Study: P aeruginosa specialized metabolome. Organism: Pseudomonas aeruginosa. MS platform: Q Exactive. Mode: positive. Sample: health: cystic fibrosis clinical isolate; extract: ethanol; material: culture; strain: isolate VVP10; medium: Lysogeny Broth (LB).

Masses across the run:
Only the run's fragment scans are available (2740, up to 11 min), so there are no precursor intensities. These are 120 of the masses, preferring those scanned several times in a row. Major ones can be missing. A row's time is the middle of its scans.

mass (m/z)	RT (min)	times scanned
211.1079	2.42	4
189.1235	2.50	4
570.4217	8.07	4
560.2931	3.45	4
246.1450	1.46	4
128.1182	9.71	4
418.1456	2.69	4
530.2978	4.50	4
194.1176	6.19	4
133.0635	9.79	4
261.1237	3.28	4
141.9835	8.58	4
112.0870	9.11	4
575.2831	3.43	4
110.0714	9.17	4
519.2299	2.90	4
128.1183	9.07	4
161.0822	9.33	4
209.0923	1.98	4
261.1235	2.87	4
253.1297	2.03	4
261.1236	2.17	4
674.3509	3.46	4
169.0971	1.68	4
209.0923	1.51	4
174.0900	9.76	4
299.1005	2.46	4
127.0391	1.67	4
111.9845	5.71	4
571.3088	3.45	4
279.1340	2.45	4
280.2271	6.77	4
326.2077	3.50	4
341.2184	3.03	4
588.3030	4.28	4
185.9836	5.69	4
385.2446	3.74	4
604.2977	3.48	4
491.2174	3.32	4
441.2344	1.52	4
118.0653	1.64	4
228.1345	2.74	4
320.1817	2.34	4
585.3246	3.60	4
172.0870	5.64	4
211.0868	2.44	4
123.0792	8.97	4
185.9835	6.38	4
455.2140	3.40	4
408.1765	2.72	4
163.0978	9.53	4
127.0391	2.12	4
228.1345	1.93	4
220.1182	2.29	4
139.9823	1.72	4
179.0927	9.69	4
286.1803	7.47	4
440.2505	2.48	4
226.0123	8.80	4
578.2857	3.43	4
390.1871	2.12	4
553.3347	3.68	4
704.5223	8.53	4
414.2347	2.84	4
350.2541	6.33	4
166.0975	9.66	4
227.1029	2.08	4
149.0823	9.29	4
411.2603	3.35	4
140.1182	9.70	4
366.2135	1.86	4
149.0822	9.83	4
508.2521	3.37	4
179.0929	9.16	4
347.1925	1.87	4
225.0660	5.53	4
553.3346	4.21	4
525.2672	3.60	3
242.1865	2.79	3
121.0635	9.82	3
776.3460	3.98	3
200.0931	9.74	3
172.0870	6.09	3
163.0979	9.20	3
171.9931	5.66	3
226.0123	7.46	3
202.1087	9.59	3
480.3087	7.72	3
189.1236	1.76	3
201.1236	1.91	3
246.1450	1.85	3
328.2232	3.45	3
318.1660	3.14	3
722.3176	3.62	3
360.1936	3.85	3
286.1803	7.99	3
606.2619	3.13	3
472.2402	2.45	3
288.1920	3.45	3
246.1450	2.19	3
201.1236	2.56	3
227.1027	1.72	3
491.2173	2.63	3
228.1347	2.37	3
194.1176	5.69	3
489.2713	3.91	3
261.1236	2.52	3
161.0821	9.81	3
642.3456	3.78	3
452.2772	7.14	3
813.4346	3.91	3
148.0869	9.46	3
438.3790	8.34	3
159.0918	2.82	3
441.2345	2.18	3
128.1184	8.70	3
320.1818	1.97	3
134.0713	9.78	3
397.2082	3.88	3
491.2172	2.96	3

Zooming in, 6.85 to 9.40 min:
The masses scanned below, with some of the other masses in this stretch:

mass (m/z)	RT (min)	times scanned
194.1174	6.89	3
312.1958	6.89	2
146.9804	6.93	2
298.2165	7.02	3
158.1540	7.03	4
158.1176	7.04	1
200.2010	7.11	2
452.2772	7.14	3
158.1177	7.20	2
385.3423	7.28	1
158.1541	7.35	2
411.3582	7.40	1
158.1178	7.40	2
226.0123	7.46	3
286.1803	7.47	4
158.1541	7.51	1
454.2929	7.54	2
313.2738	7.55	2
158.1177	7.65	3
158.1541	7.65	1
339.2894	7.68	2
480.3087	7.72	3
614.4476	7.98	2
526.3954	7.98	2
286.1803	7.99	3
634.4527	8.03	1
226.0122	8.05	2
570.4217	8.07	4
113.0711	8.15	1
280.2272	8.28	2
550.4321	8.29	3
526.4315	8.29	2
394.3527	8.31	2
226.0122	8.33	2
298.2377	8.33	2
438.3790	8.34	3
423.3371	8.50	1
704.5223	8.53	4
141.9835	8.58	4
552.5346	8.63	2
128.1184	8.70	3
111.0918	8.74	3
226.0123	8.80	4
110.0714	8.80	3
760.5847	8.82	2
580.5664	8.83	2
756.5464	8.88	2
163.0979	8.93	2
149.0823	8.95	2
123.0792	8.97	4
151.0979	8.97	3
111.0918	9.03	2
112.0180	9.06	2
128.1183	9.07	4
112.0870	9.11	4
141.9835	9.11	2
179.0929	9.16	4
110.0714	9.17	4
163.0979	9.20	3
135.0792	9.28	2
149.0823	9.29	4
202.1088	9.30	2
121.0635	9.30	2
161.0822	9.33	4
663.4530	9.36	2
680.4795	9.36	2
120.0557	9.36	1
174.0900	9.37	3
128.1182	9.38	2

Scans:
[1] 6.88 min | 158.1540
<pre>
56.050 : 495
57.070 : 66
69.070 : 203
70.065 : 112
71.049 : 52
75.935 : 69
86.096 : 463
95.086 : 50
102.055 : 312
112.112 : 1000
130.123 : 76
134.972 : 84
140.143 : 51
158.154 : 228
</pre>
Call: Likely formula C9H19NO ([M+H]+, ion C9H20NO+). Estimated probability 0.85.
Annotated peaks: 56.050 C3H6N+; 57.070 C4H9+; 69.070 C5H9+ loss of C4H11NO; 70.065 C4H8N+ loss of C5H12O; 71.049 C4H7O+ loss of C5H13N; 86.096 C5H12N+ loss of C4H8O; 95.086 C7H11+; 112.112 C7H14N+ loss of C2H6O; 130.123 C7H16NO+ loss of C2H4; 140.143 C9H18N+ loss of H2O; 158.154 precursor

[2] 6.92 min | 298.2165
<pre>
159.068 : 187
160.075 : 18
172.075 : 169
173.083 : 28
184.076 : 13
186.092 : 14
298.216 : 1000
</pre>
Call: [M+H]+ of C20H27NO; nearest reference CCCCCCCCC=CCc1cc(=O)c2ccccc2[nH]1, or a close isomer. Branching and double-bond position are not determined by this spectrum.
Annotated peaks: 159.068 C10H9NO+•; 160.075 C10H10NO+; 172.075 C11H10NO+; 173.083 C11H11NO+•; 184.076 C12H10NO+; 186.092 C12H12NO+; 298.216 precursor

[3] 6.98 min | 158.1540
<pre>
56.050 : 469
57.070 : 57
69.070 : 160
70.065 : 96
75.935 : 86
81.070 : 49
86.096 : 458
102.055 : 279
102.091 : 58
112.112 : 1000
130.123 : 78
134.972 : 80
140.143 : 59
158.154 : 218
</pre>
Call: Likely formula C9H19NO ([M+H]+, ion C9H20NO+). Estimated probability 0.85.
Annotated peaks: 56.050 C3H6N+; 57.070 C4H9+; 69.070 C5H9+ loss of C4H11NO; 70.065 C4H8N+ loss of C5H12O; 81.070 C6H9+; 86.096 C5H12N+ loss of C4H8O; 102.091 C5H12NO+ loss of C4H8; 112.112 C7H14N+ loss of C2H6O; 130.123 C7H16NO+ loss of C2H4; 140.143 C9H18N+ loss of H2O; 158.154 precursor

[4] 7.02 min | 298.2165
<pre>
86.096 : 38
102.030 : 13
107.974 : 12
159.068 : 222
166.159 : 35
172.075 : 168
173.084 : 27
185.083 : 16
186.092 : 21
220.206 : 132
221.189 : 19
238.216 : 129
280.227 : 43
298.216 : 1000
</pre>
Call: Likely formula C20H27NO ([M+H]+, ion C20H28NO+). Estimated probability 0.98. Class: Quinolines and derivatives.
Possible structures for C20H27NO [M+H]+ (probability): CCCCCC=CCCCCc1cc(=O)c2ccccc2[nH]1 (in silico): 0.10; not listed: 0.90
Annotated peaks: 86.096 C5H12N+; 159.068 C10H9NO+•; 166.159 C11H20N+; 172.075 C11H10NO+; 173.084 C11H11NO+•; 186.092 C12H12NO+; 221.189 C15H25O+ loss of C5H3N; 298.216 precursor

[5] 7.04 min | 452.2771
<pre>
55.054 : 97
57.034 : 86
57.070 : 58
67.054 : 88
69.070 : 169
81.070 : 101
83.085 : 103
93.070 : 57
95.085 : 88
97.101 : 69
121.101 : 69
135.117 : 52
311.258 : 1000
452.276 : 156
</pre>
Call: Fragments are those of a lysophosphatidylethanolamine. Mass fits LPE 16:1, C21H42NO7P, as [M+H]+. The chain is known only by its carbons and double bonds.
Annotated peaks: 55.054 C4H7+; 57.034 C3H5O+; 57.070 C4H9+; 67.054 C5H7+; 69.070 C5H9+; 81.070 C6H9+; 83.085 C6H11+; 93.070 C7H9+; 95.085 C7H11+; 97.101 C7H13+; 121.101 C9H13+; 135.117 C10H15+; 311.258 C19H35O3+; 452.276 precursor

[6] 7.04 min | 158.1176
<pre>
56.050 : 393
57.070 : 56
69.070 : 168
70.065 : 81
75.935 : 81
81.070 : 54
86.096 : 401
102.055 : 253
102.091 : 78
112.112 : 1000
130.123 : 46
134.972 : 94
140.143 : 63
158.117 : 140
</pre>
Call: Likely formula C8H15NO2 ([M+H]+, ion C8H16NO2+). Estimated probability 0.80. Class: Carboxylic acids and derivatives.
Annotated peaks: 56.050 C3H6N+; 57.070 C4H9+; 69.070 C5H9+ loss of C3H7NO2; 70.065 C4H8N+ loss of C4H8O2; 81.070 C6H9+ loss of C2H7NO2; 86.096 C5H12N+ loss of C3H4O2; 102.055 C4H8NO2+ loss of C4H8; 102.091 C5H12NO+ loss of C3H4O; 112.112 C7H14N+ loss of CH2O2; 130.123 C7H16NO+ loss of CO; 158.117 precursor

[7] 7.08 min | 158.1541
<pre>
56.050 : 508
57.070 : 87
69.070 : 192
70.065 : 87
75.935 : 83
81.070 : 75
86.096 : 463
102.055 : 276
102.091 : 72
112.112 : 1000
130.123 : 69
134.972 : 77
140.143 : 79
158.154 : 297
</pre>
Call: Likely formula C9H19NO ([M+H]+, ion C9H20NO+). Estimated probability 0.85.
Annotated peaks: 56.050 C3H6N+; 57.070 C4H9+; 69.070 C5H9+ loss of C4H11NO; 70.065 C4H8N+ loss of C5H12O; 81.070 C6H9+; 86.096 C5H12N+ loss of C4H8O; 102.091 C5H12NO+ loss of C4H8; 112.112 C7H14N+ loss of C2H6O; 130.123 C7H16NO+ loss of C2H4; 140.143 C9H18N+ loss of H2O; 158.154 precursor

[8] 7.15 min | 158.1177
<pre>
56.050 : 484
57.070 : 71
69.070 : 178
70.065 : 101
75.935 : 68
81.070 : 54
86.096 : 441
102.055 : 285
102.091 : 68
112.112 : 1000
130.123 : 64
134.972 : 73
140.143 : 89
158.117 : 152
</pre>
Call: Likely formula C8H15NO2 ([M+H]+, ion C8H16NO2+). Estimated probability 0.80. Class: Carboxylic acids and derivatives.
Annotated peaks: 56.050 C3H6N+; 57.070 C4H9+; 69.070 C5H9+ loss of C3H7NO2; 70.065 C4H8N+ loss of C4H8O2; 81.070 C6H9+ loss of C2H7NO2; 86.096 C5H12N+ loss of C3H4O2; 102.055 C4H8NO2+ loss of C4H8; 102.091 C5H12NO+ loss of C3H4O; 112.112 C7H14N+ loss of CH2O2; 130.123 C7H16NO+ loss of CO; 158.117 precursor

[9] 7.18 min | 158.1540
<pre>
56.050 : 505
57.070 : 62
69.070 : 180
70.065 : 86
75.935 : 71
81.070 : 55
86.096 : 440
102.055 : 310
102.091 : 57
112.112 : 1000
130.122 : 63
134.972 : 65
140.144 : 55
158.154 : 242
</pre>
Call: Likely formula C9H19NO ([M+H]+, ion C9H20NO+). Estimated probability 0.85.
Annotated peaks: 56.050 C3H6N+; 57.070 C4H9+; 69.070 C5H9+ loss of C4H11NO; 70.065 C4H8N+ loss of C5H12O; 81.070 C6H9+; 86.096 C5H12N+ loss of C4H8O; 102.091 C5H12NO+ loss of C4H8; 112.112 C7H14N+ loss of C2H6O; 130.122 C7H16NO+ loss of C2H4; 140.144 C9H18N+ loss of H2O; 158.154 precursor

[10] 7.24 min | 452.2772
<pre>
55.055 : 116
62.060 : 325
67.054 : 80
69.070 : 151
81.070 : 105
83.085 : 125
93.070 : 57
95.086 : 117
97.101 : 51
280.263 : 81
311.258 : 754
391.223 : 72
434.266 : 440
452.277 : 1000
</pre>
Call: Level 3: LPE 16:1 | C21H42NO7P | [M+H]+.
Annotated peaks: 55.055 C4H7+; 62.060 C2H8NO+; 67.054 C5H7+; 69.070 C5H9+; 81.070 C6H9+; 83.085 C6H11+; 93.070 C7H9+; 95.086 C7H11+; 97.101 C7H13+; 280.263 C18H34NO+; 311.258 C19H35O3+; 391.223 C19H36O6P+ loss of C2H7NO; 434.266 C21H41NO6P+ loss of H2O; 452.277 precursor

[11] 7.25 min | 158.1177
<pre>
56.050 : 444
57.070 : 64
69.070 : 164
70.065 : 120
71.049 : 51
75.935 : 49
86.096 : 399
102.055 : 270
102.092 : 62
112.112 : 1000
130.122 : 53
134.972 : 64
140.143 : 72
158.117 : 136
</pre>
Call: Likely formula C8H15NO2 ([M+H]+, ion C8H16NO2+). Estimated probability 0.80. Class: Carboxylic acids and derivatives.
Annotated peaks: 56.050 C3H6N+; 57.070 C4H9+; 69.070 C5H9+ loss of C3H7NO2; 70.065 C4H8N+ loss of C4H8O2; 71.049 C4H7O+ loss of C4H9NO; 86.096 C5H12N+ loss of C3H4O2; 102.055 C4H8NO2+ loss of C4H8; 102.092 C5H12NO+ loss of C3H4O; 112.112 C7H14N+ loss of CH2O2; 130.122 C7H16NO+ loss of CO; 158.117 precursor

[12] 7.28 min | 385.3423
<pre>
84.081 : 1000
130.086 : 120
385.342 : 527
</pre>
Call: Likely formula C22H44N2O3 ([M+H]+, ion C22H45N2O3+). Estimated probability 0.98. Class: Carboxylic acids and derivatives.
Possible structures for C22H44N2O3 [M+H]+ (probability): 2-amino-6-(hexadecanoylamino)hexanoic acid, CCCCCCCCCCCCCCCC(=O)NCCCCC(N)C(=O)O: 0.18; Lys-C16:0, CCCCCCCCCCCCCCCC(=O)NC(CCCCN)C(=O)O: 0.12; not listed: 0.70
Annotated peaks: 84.081 C5H10N+; 130.086 C6H12NO2+; 385.342 precursor

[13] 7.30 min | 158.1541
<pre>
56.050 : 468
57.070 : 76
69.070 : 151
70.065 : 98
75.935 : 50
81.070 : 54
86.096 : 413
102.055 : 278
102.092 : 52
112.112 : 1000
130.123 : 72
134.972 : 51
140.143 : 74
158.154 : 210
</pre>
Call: Likely formula C9H19NO ([M+H]+, ion C9H20NO+). Estimated probability 0.98.
Annotated peaks: 56.050 C3H6N+; 57.070 C4H9+; 69.070 C5H9+ loss of C4H11NO; 70.065 C4H8N+ loss of C5H12O; 81.070 C6H9+; 86.096 C5H12N+ loss of C4H8O; 102.092 C5H12NO+ loss of C4H8; 112.112 C7H14N+ loss of C2H6O; 130.123 C7H16NO+ loss of C2H4; 140.143 C9H18N+ loss of H2O; 158.154 precursor

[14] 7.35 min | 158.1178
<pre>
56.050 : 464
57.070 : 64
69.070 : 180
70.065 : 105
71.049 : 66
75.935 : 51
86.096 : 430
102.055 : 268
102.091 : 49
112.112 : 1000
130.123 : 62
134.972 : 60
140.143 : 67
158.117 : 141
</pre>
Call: Likely formula C8H15NO2 ([M+H]+, ion C8H16NO2+). Estimated probability 0.80. Class: Carboxylic acids and derivatives.
Annotated peaks: 56.050 C3H6N+; 57.070 C4H9+; 69.070 C5H9+ loss of C3H7NO2; 70.065 C4H8N+ loss of C4H8O2; 71.049 C4H7O+ loss of C4H9NO; 86.096 C5H12N+ loss of C3H4O2; 102.055 C4H8NO2+ loss of C4H8; 102.091 C5H12NO+ loss of C3H4O; 112.112 C7H14N+ loss of CH2O2; 130.123 C7H16NO+ loss of CO; 158.117 precursor

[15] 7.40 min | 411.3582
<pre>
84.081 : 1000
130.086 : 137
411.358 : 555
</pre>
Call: A weak lead: FA 18:1 amide of lysine, C24H46N2O3, [M+H]+. Estimated probability 0.51.
Annotated peaks: 84.081 C5H10N+; 130.086 C6H12NO2+; 411.358 precursor

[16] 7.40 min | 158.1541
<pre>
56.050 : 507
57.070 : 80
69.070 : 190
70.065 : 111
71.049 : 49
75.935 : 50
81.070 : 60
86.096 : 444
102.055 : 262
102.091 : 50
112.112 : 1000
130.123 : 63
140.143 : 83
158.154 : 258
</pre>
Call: Likely formula C9H19NO ([M+H]+, ion C9H20NO+). Estimated probability 0.98.
Annotated peaks: 56.050 C3H6N+; 57.070 C4H9+; 69.070 C5H9+ loss of C4H11NO; 70.065 C4H8N+ loss of C5H12O; 71.049 C4H7O+ loss of C5H13N; 81.070 C6H9+; 86.096 C5H12N+ loss of C4H8O; 102.091 C5H12NO+ loss of C4H8; 112.112 C7H14N+ loss of C2H6O; 130.123 C7H16NO+ loss of C2H4; 140.143 C9H18N+ loss of H2O; 158.154 precursor

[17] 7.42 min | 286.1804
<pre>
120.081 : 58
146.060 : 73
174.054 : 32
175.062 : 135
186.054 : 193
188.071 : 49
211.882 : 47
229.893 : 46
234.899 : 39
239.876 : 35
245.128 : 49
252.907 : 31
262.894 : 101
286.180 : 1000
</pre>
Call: Likely formula C18H23NO2 ([M+H]+, ion C18H24NO2+). Estimated probability 0.95. Class: Quinolines and derivatives.
Possible structures for C18H23NO2 [M+H]+ (probability): 1-hydroxy-2-(non-1-en-1-yl)quinolin-4-one, CCCCCCCC=Cc1cc(=O)c2ccccc2n1O: 0.21; CCCCCCCC=Cc1[nH]c2ccccc2c(=O)c1O (in silico): 0.16; not listed: 0.63
Annotated peaks: 120.081 C8H10N+; 146.060 C9H8NO+; 174.054 C10H8NO2+; 175.062 C10H9NO2+•; 186.054 C11H8NO2+; 188.071 C11H10NO2+ loss of C7H14; 286.180 precursor

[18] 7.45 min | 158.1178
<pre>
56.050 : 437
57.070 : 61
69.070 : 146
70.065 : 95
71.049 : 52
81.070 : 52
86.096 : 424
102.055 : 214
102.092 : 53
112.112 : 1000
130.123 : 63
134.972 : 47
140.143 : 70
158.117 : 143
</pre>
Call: Likely formula C8H15NO2 ([M+H]+, ion C8H16NO2+). Estimated probability 0.80. Class: Carboxylic acids and derivatives.
Annotated peaks: 56.050 C3H6N+; 57.070 C4H9+; 69.070 C5H9+ loss of C3H7NO2; 70.065 C4H8N+ loss of C4H8O2; 71.049 C4H7O+ loss of C4H9NO; 81.070 C6H9+ loss of C2H7NO2; 86.096 C5H12N+ loss of C3H4O2; 102.055 C4H8NO2+ loss of C4H8; 102.092 C5H12NO+ loss of C3H4O; 112.112 C7H14N+ loss of CH2O2; 130.123 C7H16NO+ loss of CO; 158.117 precursor

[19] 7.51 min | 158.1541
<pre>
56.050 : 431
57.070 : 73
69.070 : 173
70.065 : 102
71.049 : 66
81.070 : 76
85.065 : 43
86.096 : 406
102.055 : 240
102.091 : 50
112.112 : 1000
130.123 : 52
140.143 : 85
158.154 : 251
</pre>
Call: Likely formula C9H19NO ([M+H]+, ion C9H20NO+). Estimated probability 0.98.
Annotated peaks: 56.050 C3H6N+; 57.070 C4H9+; 69.070 C5H9+ loss of C4H11NO; 70.065 C4H8N+ loss of C5H12O; 71.049 C4H7O+ loss of C5H13N; 81.070 C6H9+; 85.065 C5H9O+ loss of C4H11N; 86.096 C5H12N+ loss of C4H8O; 102.091 C5H12NO+ loss of C4H8; 112.112 C7H14N+ loss of C2H6O; 130.123 C7H16NO+ loss of C2H4; 140.143 C9H18N+ loss of H2O; 158.154 precursor

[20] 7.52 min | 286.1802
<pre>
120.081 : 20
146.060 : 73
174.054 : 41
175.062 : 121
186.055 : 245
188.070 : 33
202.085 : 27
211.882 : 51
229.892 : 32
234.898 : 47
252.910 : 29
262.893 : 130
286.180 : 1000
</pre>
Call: Likely formula C18H23NO2 ([M+H]+, ion C18H24NO2+). Estimated probability 0.97. Class: Quinolines and derivatives.
Possible structures for C18H23NO2 [M+H]+ (probability): 1-hydroxy-2-(non-1-en-1-yl)quinolin-4-one, CCCCCCCC=Cc1cc(=O)c2ccccc2n1O: 0.21; CCCCCCCC=Cc1[nH]c2ccccc2c(=O)c1O (in silico): 0.16; not listed: 0.63
Annotated peaks: 120.081 C8H10N+; 146.060 C9H8NO+; 174.054 C10H8NO2+; 175.062 C10H9NO2+•; 186.055 C11H8NO2+; 188.070 C11H10NO2+ loss of C7H14; 202.085 C12H12NO2+ loss of C6H12; 286.180 precursor

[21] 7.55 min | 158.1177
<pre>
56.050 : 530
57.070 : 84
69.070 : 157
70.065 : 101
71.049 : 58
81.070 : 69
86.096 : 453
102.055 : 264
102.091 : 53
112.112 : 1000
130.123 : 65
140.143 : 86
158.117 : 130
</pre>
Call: Likely formula C8H15NO2 ([M+H]+, ion C8H16NO2+). Estimated probability 0.80. Class: Carboxylic acids and derivatives.
Annotated peaks: 56.050 C3H6N+; 57.070 C4H9+; 69.070 C5H9+ loss of C3H7NO2; 70.065 C4H8N+ loss of C4H8O2; 71.049 C4H7O+ loss of C4H9NO; 81.070 C6H9+ loss of C2H7NO2; 86.096 C5H12N+ loss of C3H4O2; 102.055 C4H8NO2+ loss of C4H8; 102.091 C5H12NO+ loss of C3H4O; 112.112 C7H14N+ loss of CH2O2; 130.123 C7H16NO+ loss of CO; 158.117 precursor

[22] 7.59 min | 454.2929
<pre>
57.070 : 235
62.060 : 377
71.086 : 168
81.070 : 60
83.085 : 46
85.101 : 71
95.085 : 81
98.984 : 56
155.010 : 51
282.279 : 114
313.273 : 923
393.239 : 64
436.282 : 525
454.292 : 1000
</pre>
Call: Lipid: LPE 16:0 (C21H44NO7P, [M+H]+). The spectrum gives chain length, not branching or attachment site.
Annotated peaks: 57.070 C4H9+; 62.060 C2H8NO+; 71.086 C5H11+; 81.070 C6H9+; 83.085 C6H11+; 85.101 C6H13+; 95.085 C7H11+; 98.984 H4O4P+; 155.010 C3H8O5P+; 282.279 C18H36NO+; 313.273 C19H37O3+; 393.239 C19H38O6P+ loss of C2H7NO; 436.282 C21H43NO6P+ loss of H2O; 454.292 precursor

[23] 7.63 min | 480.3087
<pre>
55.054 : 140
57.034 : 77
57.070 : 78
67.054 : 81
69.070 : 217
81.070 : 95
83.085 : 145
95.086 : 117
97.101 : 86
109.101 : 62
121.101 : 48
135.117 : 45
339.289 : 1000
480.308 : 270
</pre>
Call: LPE 18:1, C23H46NO7P, [M+H]+; lysophosphatidylethanolamine by its class-specific fragments.
Annotated peaks: 55.054 C4H7+; 57.034 C3H5O+; 57.070 C4H9+; 67.054 C5H7+; 69.070 C5H9+; 81.070 C6H9+; 83.085 C6H11+; 95.086 C7H11+; 97.101 C7H13+; 109.101 C8H13+; 121.101 C9H13+; 135.117 C10H15+; 339.289 C21H39O3+; 480.308 precursor

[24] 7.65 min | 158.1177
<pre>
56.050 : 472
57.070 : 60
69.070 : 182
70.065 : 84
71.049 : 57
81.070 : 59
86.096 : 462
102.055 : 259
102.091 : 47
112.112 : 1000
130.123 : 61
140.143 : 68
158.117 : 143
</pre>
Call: Likely formula C8H15NO2 ([M+H]+, ion C8H16NO2+). Estimated probability 0.80. Class: Carboxylic acids and derivatives.
Annotated peaks: 56.050 C3H6N+; 57.070 C4H9+; 69.070 C5H9+ loss of C3H7NO2; 70.065 C4H8N+ loss of C4H8O2; 71.049 C4H7O+ loss of C4H9NO; 81.070 C6H9+ loss of C2H7NO2; 86.096 C5H12N+ loss of C3H4O2; 102.055 C4H8NO2+ loss of C4H8; 102.091 C5H12NO+ loss of C3H4O; 112.112 C7H14N+ loss of CH2O2; 130.123 C7H16NO+ loss of CO; 158.117 precursor

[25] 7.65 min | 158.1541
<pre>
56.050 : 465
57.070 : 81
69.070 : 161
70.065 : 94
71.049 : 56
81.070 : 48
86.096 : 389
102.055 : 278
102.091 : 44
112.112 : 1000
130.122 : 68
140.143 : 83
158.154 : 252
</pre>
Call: Likely formula C9H19NO ([M+H]+, ion C9H20NO+). Estimated probability 0.98.
Annotated peaks: 56.050 C3H6N+; 57.070 C4H9+; 69.070 C5H9+ loss of C4H11NO; 70.065 C4H8N+ loss of C5H12O; 71.049 C4H7O+ loss of C5H13N; 81.070 C6H9+; 86.096 C5H12N+ loss of C4H8O; 102.091 C5H12NO+ loss of C4H8; 112.112 C7H14N+ loss of C2H6O; 130.122 C7H16NO+ loss of C2H4; 140.143 C9H18N+ loss of H2O; 158.154 precursor

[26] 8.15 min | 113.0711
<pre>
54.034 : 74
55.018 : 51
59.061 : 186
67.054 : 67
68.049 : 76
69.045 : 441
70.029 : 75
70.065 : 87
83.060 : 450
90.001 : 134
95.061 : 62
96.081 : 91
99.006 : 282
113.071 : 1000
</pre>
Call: Likely formula C5H8N2O ([M+H]+, ion C5H9N2O+). Estimated probability 0.85.
Annotated peaks: 54.034 C3H4N+ loss of C2H5NO; 55.018 C3H3O+ loss of C2H6N2; 59.061 C2H7N2+ loss of C3H2O; 68.049 C4H6N+ loss of CH3NO; 69.045 C3H5N2+ loss of C2H4O; 70.029 C3H4NO+ loss of C2H5N; 70.065 C4H8N+ loss of HNCO; 83.060 C4H7N2+ loss of CH2O; 95.061 C5H7N2+ loss of H2O; 113.071 precursor

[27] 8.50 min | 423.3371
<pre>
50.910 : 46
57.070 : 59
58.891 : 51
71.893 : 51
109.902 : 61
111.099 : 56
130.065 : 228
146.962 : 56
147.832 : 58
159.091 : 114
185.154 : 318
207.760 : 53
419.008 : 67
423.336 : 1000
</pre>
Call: Composition C28H43N2O+; not identified further. A better scan would help confirm this.

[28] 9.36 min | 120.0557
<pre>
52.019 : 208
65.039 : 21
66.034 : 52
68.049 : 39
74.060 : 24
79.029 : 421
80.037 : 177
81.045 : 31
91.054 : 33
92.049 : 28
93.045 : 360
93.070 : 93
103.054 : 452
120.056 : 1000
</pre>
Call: Composition C6H6N3+; not identified further. Estimated probability 1.00.
Annotated peaks: 52.019 C3H2N+ loss of C3H4N2; 65.039 C5H5+ loss of CHN3; 66.034 C4H4N+ loss of C2H2N2; 79.029 C4H3N2+ loss of C2H3N; 80.037 C4H4N2+•; 81.045 C4H5N2+ loss of C2HN; 93.045 C5H5N2+ loss of HCN; 120.056 precursor

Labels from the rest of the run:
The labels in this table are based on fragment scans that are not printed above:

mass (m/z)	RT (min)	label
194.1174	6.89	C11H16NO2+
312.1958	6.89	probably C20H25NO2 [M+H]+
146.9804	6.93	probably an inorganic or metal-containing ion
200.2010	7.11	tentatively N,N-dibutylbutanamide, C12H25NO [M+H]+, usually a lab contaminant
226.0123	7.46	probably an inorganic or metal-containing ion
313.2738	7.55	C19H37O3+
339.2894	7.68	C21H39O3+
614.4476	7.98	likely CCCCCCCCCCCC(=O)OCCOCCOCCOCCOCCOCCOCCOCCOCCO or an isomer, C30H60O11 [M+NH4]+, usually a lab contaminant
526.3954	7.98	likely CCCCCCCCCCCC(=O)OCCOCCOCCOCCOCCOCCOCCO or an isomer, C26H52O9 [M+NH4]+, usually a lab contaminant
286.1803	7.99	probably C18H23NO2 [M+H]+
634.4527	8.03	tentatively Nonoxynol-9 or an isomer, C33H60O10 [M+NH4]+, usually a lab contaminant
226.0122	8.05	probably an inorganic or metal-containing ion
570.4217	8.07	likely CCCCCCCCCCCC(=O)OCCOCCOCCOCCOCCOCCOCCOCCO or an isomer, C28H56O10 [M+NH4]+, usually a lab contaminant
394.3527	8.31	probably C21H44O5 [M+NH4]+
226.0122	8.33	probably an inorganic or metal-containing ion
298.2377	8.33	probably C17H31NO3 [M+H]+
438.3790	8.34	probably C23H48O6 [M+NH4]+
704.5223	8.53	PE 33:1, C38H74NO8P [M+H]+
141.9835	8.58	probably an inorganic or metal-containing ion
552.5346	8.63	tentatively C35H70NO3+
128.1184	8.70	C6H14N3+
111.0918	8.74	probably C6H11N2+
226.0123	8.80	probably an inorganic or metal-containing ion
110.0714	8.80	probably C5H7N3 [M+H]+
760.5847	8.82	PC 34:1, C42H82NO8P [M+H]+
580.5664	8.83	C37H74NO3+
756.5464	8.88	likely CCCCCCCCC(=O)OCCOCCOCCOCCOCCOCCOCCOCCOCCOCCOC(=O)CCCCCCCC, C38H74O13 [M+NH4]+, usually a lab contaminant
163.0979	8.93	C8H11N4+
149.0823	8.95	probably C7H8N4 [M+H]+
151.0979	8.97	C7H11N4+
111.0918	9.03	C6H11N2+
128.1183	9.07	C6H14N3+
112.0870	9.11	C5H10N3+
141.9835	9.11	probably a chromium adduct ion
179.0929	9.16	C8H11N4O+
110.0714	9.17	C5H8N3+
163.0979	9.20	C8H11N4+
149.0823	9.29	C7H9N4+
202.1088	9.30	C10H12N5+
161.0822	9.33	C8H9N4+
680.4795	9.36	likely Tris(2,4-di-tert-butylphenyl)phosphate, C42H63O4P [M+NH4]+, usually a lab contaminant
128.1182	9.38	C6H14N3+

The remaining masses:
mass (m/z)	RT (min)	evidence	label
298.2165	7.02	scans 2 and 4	tentatively CCCCCCCCC=CCc1cc(=O)c2ccccc2[nH]1 or an isomer, C20H27NO [M+H]+
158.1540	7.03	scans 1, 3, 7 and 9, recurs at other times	probably C9H19NO [M+H]+ (perhaps background, or a peak's tail)
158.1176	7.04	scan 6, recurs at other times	probably C8H15NO2 [M+H]+ (perhaps background, or a peak's tail)
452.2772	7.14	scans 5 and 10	LPE 16:1, C21H42NO7P [M+H]+
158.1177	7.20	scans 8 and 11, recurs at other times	probably C8H15NO2 [M+H]+ (perhaps background, or a peak's tail)
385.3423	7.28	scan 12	probably C22H44N2O3 [M+H]+
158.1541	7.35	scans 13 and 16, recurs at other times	probably C9H19NO [M+H]+ (perhaps background, or a peak's tail)
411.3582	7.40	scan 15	tentatively FA 18:1 amide of lysine, C24H46N2O3 [M+H]+
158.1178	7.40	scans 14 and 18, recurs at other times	probably C8H15NO2 [M+H]+ (perhaps background, or a peak's tail)
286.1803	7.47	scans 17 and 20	probably C18H23NO2 [M+H]+
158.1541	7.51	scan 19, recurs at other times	probably C9H19NO [M+H]+ (perhaps background, or a peak's tail)
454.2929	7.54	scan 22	LPE 16:0, C21H44NO7P [M+H]+
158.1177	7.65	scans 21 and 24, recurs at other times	probably C8H15NO2 [M+H]+ (perhaps background, or a peak's tail)
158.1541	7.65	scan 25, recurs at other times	probably C9H19NO [M+H]+ (perhaps background, or a peak's tail)
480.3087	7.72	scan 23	LPE 18:1, C23H46NO7P [M+H]+
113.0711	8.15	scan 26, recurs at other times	probably C5H8N2O [M+H]+ (perhaps background, or a peak's tail)
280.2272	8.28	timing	probably [M+H-H2O]+ of the molecule that gives 298.2377 (C17H31NO3)
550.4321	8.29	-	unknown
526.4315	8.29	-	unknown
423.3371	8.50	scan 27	probably C28H43N2O+
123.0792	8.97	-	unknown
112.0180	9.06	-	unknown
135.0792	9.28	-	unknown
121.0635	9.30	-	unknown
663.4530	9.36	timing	probably [M+H]+ of the molecule that gives 680.4795 (likely Tris(2,4-di-tert-butylphenyl)phosphate), usually a lab contaminant
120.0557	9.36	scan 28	C6H6N3+
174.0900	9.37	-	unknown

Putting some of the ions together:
- At 8.33 min, 2 masses probably come from one molecule, C17H31NO3: 298.2377 [M+H]+ and 280.2272 [M+H-H2O]+.
- At 9.36 min, 2 masses probably come from one molecule, likely Tris(2,4-di-tert-butylphenyl)phosphate (C42H63O4P), usually a lab contaminant: 680.4795 [M+NH4]+ and 663.4530 [M+H]+.